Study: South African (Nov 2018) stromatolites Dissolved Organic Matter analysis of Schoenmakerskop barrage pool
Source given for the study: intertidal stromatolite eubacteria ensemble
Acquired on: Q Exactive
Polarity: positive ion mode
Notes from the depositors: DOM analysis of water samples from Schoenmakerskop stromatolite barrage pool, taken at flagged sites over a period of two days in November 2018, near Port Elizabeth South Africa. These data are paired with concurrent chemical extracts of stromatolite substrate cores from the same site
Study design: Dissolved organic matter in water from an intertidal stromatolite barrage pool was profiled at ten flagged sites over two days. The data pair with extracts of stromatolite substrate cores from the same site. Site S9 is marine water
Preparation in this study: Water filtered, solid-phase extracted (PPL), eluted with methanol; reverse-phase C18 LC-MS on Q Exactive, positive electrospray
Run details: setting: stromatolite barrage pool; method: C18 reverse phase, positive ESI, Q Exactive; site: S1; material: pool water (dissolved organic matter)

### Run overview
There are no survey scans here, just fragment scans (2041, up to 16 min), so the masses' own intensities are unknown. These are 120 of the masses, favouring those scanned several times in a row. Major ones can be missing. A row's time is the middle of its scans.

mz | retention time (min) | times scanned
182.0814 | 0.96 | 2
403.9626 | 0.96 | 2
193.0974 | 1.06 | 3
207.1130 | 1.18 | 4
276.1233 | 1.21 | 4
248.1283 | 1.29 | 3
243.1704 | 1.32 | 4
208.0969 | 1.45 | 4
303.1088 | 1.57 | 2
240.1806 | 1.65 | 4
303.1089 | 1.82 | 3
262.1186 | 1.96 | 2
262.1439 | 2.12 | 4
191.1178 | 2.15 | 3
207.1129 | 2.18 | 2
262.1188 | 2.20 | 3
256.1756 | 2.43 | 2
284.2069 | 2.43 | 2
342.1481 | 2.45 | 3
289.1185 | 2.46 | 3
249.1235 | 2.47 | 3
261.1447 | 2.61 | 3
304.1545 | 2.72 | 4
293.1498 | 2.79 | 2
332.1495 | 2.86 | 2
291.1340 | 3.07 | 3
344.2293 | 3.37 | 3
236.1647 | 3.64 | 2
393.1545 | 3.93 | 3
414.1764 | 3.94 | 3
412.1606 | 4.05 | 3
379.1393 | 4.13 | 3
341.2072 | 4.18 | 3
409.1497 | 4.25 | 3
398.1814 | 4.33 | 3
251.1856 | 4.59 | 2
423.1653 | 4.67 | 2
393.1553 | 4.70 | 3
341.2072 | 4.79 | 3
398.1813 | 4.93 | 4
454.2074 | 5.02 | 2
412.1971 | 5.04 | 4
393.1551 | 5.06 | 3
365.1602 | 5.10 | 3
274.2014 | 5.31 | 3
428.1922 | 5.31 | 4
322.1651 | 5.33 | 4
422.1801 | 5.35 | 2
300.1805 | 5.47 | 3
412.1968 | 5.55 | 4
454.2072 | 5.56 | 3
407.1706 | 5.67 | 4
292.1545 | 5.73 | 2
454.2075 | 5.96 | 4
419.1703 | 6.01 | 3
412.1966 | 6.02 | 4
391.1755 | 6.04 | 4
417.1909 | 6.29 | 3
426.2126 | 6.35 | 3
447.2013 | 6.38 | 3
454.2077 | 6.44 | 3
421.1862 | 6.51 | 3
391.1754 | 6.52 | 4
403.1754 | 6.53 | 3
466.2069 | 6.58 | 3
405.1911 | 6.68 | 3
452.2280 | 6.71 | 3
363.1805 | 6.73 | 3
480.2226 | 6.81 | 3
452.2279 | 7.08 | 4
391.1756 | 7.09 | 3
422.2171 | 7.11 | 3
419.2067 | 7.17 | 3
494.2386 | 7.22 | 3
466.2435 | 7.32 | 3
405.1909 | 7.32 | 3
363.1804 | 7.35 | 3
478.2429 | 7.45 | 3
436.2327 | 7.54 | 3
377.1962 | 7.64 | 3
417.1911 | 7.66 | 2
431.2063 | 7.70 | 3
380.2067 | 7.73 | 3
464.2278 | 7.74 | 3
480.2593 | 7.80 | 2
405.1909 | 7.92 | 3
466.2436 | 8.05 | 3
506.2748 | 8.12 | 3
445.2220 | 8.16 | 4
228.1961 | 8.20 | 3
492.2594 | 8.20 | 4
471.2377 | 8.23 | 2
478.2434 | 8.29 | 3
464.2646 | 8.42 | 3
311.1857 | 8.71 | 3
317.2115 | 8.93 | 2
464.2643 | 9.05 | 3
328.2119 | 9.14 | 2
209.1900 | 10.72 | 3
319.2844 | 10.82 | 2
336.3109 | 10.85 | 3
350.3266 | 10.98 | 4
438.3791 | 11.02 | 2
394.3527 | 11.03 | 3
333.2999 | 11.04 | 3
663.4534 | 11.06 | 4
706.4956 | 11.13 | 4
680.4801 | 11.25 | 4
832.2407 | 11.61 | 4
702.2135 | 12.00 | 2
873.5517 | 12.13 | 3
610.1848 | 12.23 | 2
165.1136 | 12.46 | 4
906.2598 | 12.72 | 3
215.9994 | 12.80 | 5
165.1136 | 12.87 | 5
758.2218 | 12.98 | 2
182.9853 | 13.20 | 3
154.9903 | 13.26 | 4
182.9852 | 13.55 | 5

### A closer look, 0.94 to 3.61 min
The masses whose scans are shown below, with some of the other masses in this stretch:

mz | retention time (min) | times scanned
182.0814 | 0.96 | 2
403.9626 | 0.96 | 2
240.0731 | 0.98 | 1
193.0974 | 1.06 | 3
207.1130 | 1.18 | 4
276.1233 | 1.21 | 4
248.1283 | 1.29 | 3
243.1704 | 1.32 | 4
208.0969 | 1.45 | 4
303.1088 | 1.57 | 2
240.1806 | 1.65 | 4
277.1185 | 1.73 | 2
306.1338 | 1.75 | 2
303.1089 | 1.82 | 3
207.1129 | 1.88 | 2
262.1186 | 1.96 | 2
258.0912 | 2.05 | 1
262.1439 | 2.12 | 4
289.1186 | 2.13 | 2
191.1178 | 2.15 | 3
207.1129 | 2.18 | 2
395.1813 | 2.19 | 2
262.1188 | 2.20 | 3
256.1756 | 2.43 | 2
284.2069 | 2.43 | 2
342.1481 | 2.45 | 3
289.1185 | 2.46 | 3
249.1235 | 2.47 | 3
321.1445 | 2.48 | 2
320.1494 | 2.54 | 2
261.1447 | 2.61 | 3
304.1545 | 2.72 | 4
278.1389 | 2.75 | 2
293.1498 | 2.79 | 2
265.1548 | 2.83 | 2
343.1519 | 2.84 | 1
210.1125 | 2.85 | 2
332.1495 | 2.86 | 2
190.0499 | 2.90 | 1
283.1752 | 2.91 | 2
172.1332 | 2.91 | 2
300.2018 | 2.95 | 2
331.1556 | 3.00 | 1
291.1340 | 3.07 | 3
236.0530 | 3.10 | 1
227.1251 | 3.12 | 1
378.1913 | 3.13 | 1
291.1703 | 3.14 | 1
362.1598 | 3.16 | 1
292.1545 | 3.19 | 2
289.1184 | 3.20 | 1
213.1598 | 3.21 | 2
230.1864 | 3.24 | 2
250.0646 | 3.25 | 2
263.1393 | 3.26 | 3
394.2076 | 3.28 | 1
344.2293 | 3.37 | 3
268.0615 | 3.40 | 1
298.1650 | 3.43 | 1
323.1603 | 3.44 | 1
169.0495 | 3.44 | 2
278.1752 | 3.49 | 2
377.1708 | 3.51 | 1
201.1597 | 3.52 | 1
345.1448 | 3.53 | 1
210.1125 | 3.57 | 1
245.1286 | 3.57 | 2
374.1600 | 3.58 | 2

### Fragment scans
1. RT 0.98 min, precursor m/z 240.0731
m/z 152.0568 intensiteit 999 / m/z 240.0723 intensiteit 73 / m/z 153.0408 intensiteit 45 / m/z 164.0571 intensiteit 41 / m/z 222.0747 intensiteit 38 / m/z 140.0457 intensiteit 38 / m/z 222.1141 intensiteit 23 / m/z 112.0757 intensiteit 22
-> Assigned product ions: 153.0408 C5H5N4O2+, 152.0568 C5H6N5O+. [M+H]+ of C8H9N5O4; best candidate, uncertain: 9-Carboxymethoxymethylguanine, Nc1nc2c(ncn2COCC(=O)O)c(=O)[nH]1. Confidence 0.65. Class: Imidazopyrimidines.
Candidates for C8H9N5O4 [M+H]+, with the chance of each:
  9-Carboxymethoxymethylguanine, Nc1nc2c(ncn2COCC(=O)O)c(=O)[nH]1: 65%
  something else: 35%

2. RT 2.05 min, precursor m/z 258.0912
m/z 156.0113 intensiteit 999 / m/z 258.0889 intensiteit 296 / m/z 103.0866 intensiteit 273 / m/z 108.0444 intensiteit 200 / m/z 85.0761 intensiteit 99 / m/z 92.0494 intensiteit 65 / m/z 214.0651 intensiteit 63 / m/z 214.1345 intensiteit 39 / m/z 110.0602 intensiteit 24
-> Assigned ions: 156.0113 C6H6NO2S+, 108.0444 C6H6NO+, 103.0866 C4H11N2O+, 85.0761 C4H9N2+. C10H16N3O3S+; most likely C10H15N3O3S as [M+H]+. No structure assigned. Confidence 0.99.

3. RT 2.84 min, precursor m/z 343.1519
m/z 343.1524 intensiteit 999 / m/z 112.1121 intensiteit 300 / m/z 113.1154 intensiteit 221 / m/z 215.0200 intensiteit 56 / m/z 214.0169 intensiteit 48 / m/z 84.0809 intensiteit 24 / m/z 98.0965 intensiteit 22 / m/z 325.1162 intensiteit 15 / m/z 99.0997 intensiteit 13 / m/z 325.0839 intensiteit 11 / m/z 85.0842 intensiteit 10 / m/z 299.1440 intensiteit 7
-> Likely Sulpiride, CCN1CCCC1CNC(=O)c1cc(S(N)(=O)=O)ccc1OC (C15H23N3O4S, [M+H]+). Confidence 0.86. Class: Benzene and substituted derivatives. The selected precursor is its M+1 isotope peak.

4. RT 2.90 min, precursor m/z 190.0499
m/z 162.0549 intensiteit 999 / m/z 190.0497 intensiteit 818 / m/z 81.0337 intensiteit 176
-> Assigned product ions: 162.0549 C9H8NO2+, 81.0337 C5H5O+. C10H8NO3+; most likely C10H7NO3 as [M+H]+. No structure assigned. Confidence 0.97.
Candidates for C10H7NO3 [M+H]+, with the chance of each:
  Kynurenic acid, O=C(O)c1cc(=O)c2ccccc2[nH]1: 43%
  (8-hydroxyquinolin-2-yl) formate, O=COc1ccc2cccc(O)c2n1: 5%
  something else: 52%

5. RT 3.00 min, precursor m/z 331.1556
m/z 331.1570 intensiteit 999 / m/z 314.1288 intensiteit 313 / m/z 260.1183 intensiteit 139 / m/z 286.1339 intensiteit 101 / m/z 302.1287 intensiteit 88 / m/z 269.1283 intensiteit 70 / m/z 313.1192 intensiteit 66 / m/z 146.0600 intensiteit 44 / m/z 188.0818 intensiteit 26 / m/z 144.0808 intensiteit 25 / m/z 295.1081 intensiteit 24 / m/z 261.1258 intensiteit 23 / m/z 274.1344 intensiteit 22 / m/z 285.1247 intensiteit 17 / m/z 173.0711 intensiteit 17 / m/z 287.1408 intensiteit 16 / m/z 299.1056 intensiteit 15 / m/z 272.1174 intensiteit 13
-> Assigned ions: 314.1288 C20H16N3O+, 286.1339 C19H16N3+, 260.1183 C17H14N3+. Ion formula C20H19N4O+; adduct and structure open. Confidence 0.93.

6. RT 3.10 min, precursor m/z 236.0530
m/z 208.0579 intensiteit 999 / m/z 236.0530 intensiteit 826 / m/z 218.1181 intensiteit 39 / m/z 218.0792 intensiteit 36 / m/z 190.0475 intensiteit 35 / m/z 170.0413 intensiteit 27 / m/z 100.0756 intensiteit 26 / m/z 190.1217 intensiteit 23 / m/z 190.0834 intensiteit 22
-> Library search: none. Ranked ion formulas (unconfirmed): C9H11NNaO5+ 0.19. Neutral losses: CO to 208.0579.

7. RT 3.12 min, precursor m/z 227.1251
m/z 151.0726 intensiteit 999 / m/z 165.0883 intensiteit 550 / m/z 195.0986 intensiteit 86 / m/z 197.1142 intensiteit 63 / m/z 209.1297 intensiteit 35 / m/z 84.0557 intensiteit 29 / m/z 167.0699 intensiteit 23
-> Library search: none. No confident formula.

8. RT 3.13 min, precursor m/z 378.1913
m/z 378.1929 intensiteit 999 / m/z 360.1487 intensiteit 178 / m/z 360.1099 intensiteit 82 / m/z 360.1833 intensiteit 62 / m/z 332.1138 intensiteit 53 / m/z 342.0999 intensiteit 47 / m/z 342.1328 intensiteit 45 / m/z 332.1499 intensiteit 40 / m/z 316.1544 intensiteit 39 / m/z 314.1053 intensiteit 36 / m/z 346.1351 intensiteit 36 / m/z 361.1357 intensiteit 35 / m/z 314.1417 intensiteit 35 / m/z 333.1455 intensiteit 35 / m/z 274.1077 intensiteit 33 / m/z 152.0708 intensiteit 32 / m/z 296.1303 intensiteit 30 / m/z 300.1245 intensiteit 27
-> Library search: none. No confident formula. Neutral losses: C2H6O to 332.1499. Fragments with one fitting formula: 152.0708 C8H10NO2+.

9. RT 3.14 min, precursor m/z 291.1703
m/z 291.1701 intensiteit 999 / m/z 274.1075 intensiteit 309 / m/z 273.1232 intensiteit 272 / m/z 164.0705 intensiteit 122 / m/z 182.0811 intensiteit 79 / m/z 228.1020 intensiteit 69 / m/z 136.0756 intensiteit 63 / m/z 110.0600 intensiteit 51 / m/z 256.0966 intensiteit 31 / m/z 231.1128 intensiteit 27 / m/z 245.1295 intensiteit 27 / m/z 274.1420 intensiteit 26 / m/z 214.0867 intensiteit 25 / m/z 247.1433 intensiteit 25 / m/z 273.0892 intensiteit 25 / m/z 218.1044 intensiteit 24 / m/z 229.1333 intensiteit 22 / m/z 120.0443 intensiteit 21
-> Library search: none. No confident formula. Fragments with one fitting formula: 136.0756 C8H10NO+, 110.0600 C6H8NO+. Possible markers: 136.0756 (tyrosine immonium).

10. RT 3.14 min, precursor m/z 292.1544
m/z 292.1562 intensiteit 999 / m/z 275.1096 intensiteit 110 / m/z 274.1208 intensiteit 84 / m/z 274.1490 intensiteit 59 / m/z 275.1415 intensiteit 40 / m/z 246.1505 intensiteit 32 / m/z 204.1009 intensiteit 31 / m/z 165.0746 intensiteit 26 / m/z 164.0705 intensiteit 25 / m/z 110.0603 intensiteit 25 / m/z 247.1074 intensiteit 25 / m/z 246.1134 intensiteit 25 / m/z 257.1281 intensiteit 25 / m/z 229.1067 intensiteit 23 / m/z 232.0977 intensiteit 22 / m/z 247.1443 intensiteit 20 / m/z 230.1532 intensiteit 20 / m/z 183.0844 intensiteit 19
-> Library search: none. No confident formula. Neutral losses: C2H6O to 246.1134. Fragments with one fitting formula: 110.0603 C6H8NO+.

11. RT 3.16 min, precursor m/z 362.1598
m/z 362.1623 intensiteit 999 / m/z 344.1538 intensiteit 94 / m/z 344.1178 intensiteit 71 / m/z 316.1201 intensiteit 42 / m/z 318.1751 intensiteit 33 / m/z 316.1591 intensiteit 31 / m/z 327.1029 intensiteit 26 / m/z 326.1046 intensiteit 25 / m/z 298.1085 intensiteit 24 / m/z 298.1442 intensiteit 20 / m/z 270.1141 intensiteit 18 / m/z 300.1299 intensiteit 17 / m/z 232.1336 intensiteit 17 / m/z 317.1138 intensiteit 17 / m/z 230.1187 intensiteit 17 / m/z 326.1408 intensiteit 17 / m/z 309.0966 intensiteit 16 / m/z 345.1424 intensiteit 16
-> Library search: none. No confident formula. Neutral losses: CH2O2 + H2O to 298.1442.

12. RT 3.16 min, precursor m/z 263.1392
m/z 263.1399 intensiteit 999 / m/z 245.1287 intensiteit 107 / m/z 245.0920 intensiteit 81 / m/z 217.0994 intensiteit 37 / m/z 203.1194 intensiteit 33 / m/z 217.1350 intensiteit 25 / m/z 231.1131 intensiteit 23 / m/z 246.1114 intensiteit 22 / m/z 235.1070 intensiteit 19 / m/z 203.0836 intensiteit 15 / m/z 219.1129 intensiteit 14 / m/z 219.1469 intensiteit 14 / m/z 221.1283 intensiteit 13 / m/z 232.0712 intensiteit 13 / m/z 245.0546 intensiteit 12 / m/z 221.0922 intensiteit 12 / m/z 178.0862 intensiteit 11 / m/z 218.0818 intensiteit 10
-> Fragments: 245.1287 C14H17N2O2+, 235.1070 C12H15N2O3+, 231.1131 C13H15N2O2+, 219.1129 C12H15N2O2+. Ion formula C14H19N2O3+; adduct and structure open.

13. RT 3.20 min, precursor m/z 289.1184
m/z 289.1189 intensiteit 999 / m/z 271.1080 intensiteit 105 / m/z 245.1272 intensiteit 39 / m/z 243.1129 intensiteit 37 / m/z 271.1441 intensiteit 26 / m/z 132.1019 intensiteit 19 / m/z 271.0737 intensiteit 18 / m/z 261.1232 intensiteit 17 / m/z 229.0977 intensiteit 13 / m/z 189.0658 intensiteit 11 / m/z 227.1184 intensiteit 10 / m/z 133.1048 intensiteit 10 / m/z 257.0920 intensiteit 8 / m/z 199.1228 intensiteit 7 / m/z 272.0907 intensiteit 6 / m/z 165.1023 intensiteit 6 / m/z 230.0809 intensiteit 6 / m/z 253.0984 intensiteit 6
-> Fragment formulas: 271.1080 C15H15N2O3+, 243.1129 C14H15N2O2+. C15H17N2O4+; most likely C15H16N2O4 as [M+H]+. No structure assigned. Confidence 0.74.
Candidates for C15H16N2O4 [M+H]+, with the chance of each:
  Apaziquone, Cn1c(C=CCO)c(CO)c2c1C(=O)C=C(N1CC1)C2=O: 27%
  CC1=NC(=Cc2[nH]c(C)c(C(=O)O)c2C)C(C)=C1C(=O)O: 4%
  something else: 69%

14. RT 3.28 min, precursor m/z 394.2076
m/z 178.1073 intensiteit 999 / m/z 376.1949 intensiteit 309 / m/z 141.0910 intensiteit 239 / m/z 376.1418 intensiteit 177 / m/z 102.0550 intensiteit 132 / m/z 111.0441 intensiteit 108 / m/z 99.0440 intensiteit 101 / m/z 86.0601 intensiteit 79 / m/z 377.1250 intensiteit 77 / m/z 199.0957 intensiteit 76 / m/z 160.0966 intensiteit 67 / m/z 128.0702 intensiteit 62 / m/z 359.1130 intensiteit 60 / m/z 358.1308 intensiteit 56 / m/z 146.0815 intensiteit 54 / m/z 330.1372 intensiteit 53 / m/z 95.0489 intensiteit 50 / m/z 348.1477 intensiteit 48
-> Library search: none. No confident formula. Fragments with one fitting formula: 141.0910 C8H13O2+, 111.0441 C6H7O2+, 102.0550 C4H8NO2+, 99.0440 C5H7O2+, 86.0601 C4H8NO+.

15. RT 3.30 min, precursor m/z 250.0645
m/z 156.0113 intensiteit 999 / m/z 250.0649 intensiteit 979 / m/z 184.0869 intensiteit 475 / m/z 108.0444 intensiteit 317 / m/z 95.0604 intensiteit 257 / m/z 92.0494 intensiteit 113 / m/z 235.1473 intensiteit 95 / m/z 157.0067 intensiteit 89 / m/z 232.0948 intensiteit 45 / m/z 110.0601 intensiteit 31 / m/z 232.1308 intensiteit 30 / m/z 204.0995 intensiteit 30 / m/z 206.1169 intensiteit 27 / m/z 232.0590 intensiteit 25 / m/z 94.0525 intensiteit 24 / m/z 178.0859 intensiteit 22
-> Assigned ions: 184.0869 C11H10N3+, 156.0113 C6H6NO2S+. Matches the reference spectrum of Sulfapyridine. Formula C11H11N3O2S, ion [M+H]+, structure Nc1ccc(S(=O)(=O)Nc2ccccn2)cc1. Isomers are not excluded.

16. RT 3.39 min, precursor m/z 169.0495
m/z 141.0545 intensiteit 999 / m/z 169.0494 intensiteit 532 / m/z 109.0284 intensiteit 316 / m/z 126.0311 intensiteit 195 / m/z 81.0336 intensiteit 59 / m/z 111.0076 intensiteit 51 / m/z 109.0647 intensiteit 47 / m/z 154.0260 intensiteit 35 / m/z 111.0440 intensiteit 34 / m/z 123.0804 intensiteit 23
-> Fragment formulas: 141.0545 C7H9O3+, 109.0284 C6H5O2+, 81.0336 C5H5O+. C8H9O4+; most likely C8H8O4 as [M+H]+. No structure assigned. Confidence 0.84.

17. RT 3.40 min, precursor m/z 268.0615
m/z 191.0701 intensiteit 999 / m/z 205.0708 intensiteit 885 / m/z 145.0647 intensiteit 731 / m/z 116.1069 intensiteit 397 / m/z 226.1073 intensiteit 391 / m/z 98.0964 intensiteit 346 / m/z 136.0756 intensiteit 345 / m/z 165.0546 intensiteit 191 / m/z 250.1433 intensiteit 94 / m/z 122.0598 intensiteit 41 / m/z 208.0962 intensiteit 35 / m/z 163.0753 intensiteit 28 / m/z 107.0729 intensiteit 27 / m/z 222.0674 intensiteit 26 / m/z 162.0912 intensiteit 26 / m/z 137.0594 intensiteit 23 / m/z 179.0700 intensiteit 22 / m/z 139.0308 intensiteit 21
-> Formula C10H12F3NO2S ([M+H]+), rings plus double bonds: 4. No structure assigned.

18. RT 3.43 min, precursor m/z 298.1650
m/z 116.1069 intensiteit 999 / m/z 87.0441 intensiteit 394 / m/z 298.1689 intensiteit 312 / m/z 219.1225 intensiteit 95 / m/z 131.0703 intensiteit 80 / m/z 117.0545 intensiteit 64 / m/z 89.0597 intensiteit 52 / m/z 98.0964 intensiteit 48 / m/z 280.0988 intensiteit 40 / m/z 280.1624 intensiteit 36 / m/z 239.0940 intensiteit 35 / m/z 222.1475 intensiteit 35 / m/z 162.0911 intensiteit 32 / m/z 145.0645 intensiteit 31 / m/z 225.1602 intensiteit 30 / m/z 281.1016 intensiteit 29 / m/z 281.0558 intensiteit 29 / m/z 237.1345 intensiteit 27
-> Assigned product ions: 219.1225 C10H19O5+, 131.0703 C6H11O3+, 116.1069 C6H14NO+, 87.0441 C4H7O2+. C15H24NO5+; most likely C15H23NO5 as [M+H]+. No structure assigned. Confidence 0.83.
Candidates for C15H23NO5 [M+H]+, with the chance of each:
  COC(=O)c1ccc(OCC(O)CNC(C)C)c(OC)c1: 8%
  COCC(=O)c1ccc(OCC(O)CNC(C)C)cc1O (in silico): 3%
  something else: 89%

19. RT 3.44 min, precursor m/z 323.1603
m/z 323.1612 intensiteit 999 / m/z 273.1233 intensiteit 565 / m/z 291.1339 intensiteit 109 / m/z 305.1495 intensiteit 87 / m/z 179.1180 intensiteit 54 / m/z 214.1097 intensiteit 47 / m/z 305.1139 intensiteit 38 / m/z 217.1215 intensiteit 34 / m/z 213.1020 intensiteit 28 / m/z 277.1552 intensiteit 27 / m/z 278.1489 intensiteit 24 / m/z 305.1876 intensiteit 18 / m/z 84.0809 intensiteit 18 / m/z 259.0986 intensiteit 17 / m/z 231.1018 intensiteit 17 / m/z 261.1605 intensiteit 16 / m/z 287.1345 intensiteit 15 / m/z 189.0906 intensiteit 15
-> Assigned ions: 305.1495 C16H21N2O4+, 291.1339 C15H19N2O4+, 273.1233 C15H17N2O3+, 217.1215 C14H17O2+, 213.1020 C13H13N2O+, 179.1180 C10H15N2O+. C16H23N2O5+; most likely C16H22N2O5 as [M+H]+. No structure assigned. Confidence 0.76.
Candidates for C16H22N2O5 [M+H]+, with the chance of each:
  Terezine C, COC1=NC(OC)(C(C)C)C(=O)NC1(O)C(O)c1ccccc1: 17%
  something else: 83%

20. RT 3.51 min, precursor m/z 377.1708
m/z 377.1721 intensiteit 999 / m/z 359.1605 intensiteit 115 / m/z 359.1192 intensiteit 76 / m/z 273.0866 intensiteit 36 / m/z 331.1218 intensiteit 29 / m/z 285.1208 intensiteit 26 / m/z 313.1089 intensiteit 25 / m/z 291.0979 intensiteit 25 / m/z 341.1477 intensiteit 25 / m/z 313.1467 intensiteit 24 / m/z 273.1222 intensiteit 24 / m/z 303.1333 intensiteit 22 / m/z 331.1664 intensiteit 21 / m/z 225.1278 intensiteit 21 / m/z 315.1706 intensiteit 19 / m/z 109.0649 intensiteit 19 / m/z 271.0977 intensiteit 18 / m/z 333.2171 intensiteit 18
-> Fragments: 359.1605 C19H23N2O5+, 273.0866 C14H13N2O4+. C19H25N2O6+; most likely C19H24N2O6 as [M+H]+. No structure assigned. Confidence 0.82.
Candidates for C19H24N2O6 [M+H]+, with the chance of each:
  COc1cc2c(cc1OC)CN1C(=O)N(CCCCCC(=O)O)C(=O)C1C2: 25%
  something else: 75%

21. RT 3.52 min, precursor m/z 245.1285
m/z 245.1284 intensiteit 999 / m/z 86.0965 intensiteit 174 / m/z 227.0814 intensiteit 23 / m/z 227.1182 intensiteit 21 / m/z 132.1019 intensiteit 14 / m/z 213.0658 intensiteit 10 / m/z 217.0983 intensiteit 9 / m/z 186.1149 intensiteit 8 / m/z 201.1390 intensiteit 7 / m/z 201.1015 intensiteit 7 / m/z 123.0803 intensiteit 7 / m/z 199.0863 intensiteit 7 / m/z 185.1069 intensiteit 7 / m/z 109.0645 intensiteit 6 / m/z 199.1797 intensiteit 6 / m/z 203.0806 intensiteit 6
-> Assigned ions: 227.1182 C14H15N2O+, 201.1390 C13H17N2+, 86.0965 C5H12N+. Ion formula C14H17N2O2+; adduct and structure open. Confidence 0.99.

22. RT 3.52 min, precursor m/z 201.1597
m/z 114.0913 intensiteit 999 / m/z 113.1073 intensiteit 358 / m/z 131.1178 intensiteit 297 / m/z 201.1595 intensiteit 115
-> Peaks explained: 131.1178 C6H15N2O+, 114.0913 C6H12NO+, 113.1073 C6H13N2+. C10H21N2O2+; most likely C10H20N2O2 as [M+H]+. No structure assigned. Confidence 0.98.

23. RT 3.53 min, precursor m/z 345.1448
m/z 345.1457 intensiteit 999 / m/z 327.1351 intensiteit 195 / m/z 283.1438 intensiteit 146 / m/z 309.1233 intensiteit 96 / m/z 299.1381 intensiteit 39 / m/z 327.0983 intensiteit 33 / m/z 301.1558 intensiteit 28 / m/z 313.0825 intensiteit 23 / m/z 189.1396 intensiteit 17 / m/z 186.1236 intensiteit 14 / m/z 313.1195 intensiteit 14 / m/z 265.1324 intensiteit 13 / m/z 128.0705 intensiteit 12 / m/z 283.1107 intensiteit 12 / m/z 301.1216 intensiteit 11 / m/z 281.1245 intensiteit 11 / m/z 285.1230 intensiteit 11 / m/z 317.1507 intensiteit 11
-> Fragments: 309.1233 C18H17N2O3+, 299.1381 C17H19N2O3+, 285.1230 C16H17N2O3+, 283.1438 C17H19N2O2+, 128.0705 C6H10NO2+. Ion formula C18H21N2O5+; adduct and structure open. Confidence 0.98.

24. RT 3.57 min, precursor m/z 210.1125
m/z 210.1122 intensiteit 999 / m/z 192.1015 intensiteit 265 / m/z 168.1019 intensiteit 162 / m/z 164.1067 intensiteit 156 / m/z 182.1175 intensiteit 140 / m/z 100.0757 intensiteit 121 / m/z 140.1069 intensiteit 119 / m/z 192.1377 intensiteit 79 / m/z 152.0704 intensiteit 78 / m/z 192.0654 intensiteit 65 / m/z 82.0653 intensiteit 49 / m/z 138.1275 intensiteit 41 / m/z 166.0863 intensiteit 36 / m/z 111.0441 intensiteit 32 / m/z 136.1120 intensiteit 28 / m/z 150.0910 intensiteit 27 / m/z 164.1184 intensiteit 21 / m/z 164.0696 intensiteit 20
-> Peaks explained: 192.1015 C11H14NO2+, 182.1175 C10H16NO2+, 168.1019 C9H14NO2+, 164.1067 C10H14NO+. Ion formula C11H16NO3+; adduct and structure open. Confidence 0.99.

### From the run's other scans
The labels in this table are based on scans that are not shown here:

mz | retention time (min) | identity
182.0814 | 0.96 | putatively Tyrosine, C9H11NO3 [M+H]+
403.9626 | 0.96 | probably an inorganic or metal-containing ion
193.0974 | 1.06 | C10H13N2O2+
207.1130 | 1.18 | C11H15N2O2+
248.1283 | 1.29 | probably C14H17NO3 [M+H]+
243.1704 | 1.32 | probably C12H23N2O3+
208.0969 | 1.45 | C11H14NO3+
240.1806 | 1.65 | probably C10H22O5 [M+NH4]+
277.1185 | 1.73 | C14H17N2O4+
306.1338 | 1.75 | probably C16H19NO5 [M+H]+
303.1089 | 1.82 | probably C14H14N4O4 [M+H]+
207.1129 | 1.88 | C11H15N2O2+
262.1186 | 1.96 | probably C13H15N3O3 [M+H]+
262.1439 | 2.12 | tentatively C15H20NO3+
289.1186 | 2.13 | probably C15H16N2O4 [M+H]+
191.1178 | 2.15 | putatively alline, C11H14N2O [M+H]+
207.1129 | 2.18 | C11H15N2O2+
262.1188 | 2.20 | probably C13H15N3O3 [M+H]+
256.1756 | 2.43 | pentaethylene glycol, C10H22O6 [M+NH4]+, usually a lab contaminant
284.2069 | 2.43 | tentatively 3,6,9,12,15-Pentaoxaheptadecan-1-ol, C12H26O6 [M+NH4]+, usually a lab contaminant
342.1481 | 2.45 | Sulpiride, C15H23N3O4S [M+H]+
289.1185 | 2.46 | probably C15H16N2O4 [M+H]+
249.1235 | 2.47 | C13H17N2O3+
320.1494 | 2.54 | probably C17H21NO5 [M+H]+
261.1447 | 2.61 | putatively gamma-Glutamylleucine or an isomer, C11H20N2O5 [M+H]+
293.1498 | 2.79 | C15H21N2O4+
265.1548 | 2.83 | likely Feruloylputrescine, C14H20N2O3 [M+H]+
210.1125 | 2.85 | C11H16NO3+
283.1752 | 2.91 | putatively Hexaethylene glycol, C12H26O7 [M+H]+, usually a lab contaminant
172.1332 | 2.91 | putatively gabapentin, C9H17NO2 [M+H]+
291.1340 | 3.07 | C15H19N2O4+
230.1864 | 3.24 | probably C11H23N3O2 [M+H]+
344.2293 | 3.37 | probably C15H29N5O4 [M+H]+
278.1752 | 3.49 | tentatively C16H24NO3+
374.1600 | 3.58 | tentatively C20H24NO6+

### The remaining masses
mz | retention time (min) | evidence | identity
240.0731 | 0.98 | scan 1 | tentatively 9-Carboxymethoxymethylguanine, C8H9N5O4 [M+H]+
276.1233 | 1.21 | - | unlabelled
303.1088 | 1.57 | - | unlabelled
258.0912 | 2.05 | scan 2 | probably C10H15N3O3S [M+H]+
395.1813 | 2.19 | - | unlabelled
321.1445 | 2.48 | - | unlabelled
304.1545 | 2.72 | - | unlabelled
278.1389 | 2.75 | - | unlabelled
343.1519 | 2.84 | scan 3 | perhaps an isotope peak of C15H24N3O4S+
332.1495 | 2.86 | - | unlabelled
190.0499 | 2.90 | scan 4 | probably C10H7NO3 [M+H]+
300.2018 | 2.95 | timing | probably [M+NH4]+ of the molecule that gives 283.1752 (putatively Hexaethylene glycol), usually a lab contaminant
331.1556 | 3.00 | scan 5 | C20H19N4O+
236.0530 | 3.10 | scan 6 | unlabelled
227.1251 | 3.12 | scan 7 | unlabelled
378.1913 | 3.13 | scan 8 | unlabelled
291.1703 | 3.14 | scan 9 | unlabelled
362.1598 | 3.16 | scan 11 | unlabelled
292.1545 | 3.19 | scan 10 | unlabelled
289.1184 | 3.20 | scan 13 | probably C15H16N2O4 [M+H]+
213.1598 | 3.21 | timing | probably [M+H-NH3]+ of the molecule that gives 230.1864 (C11H23N3O2)
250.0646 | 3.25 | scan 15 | putatively Sulfapyridine, C11H11N3O2S [M+H]+, often an added standard
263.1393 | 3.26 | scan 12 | probably C14H19N2O3+
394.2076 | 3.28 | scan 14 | unlabelled
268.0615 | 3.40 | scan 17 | probably C10H12F3NO2S [M+H]+
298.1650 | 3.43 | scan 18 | probably C15H23NO5 [M+H]+
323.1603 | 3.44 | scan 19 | probably C16H22N2O5 [M+H]+
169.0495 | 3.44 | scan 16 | probably C8H8O4 [M+H]+
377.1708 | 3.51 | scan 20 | probably C19H24N2O6 [M+H]+
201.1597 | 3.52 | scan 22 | probably C10H20N2O2 [M+H]+
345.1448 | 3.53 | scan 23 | C18H21N2O5+
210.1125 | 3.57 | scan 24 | C11H16NO3+
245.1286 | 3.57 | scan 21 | C14H17N2O2+

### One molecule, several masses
- At 2.91 min, 2 masses probably come from one molecule, putatively Hexaethylene glycol (C12H26O7), usually a lab contaminant: 283.1752 [M+H]+ and 300.2018 [M+NH4]+.
- At 3.24 min, 2 masses probably come from one molecule, C11H23N3O2: 230.1864 [M+H]+ and 213.1598 [M+H-NH3]+.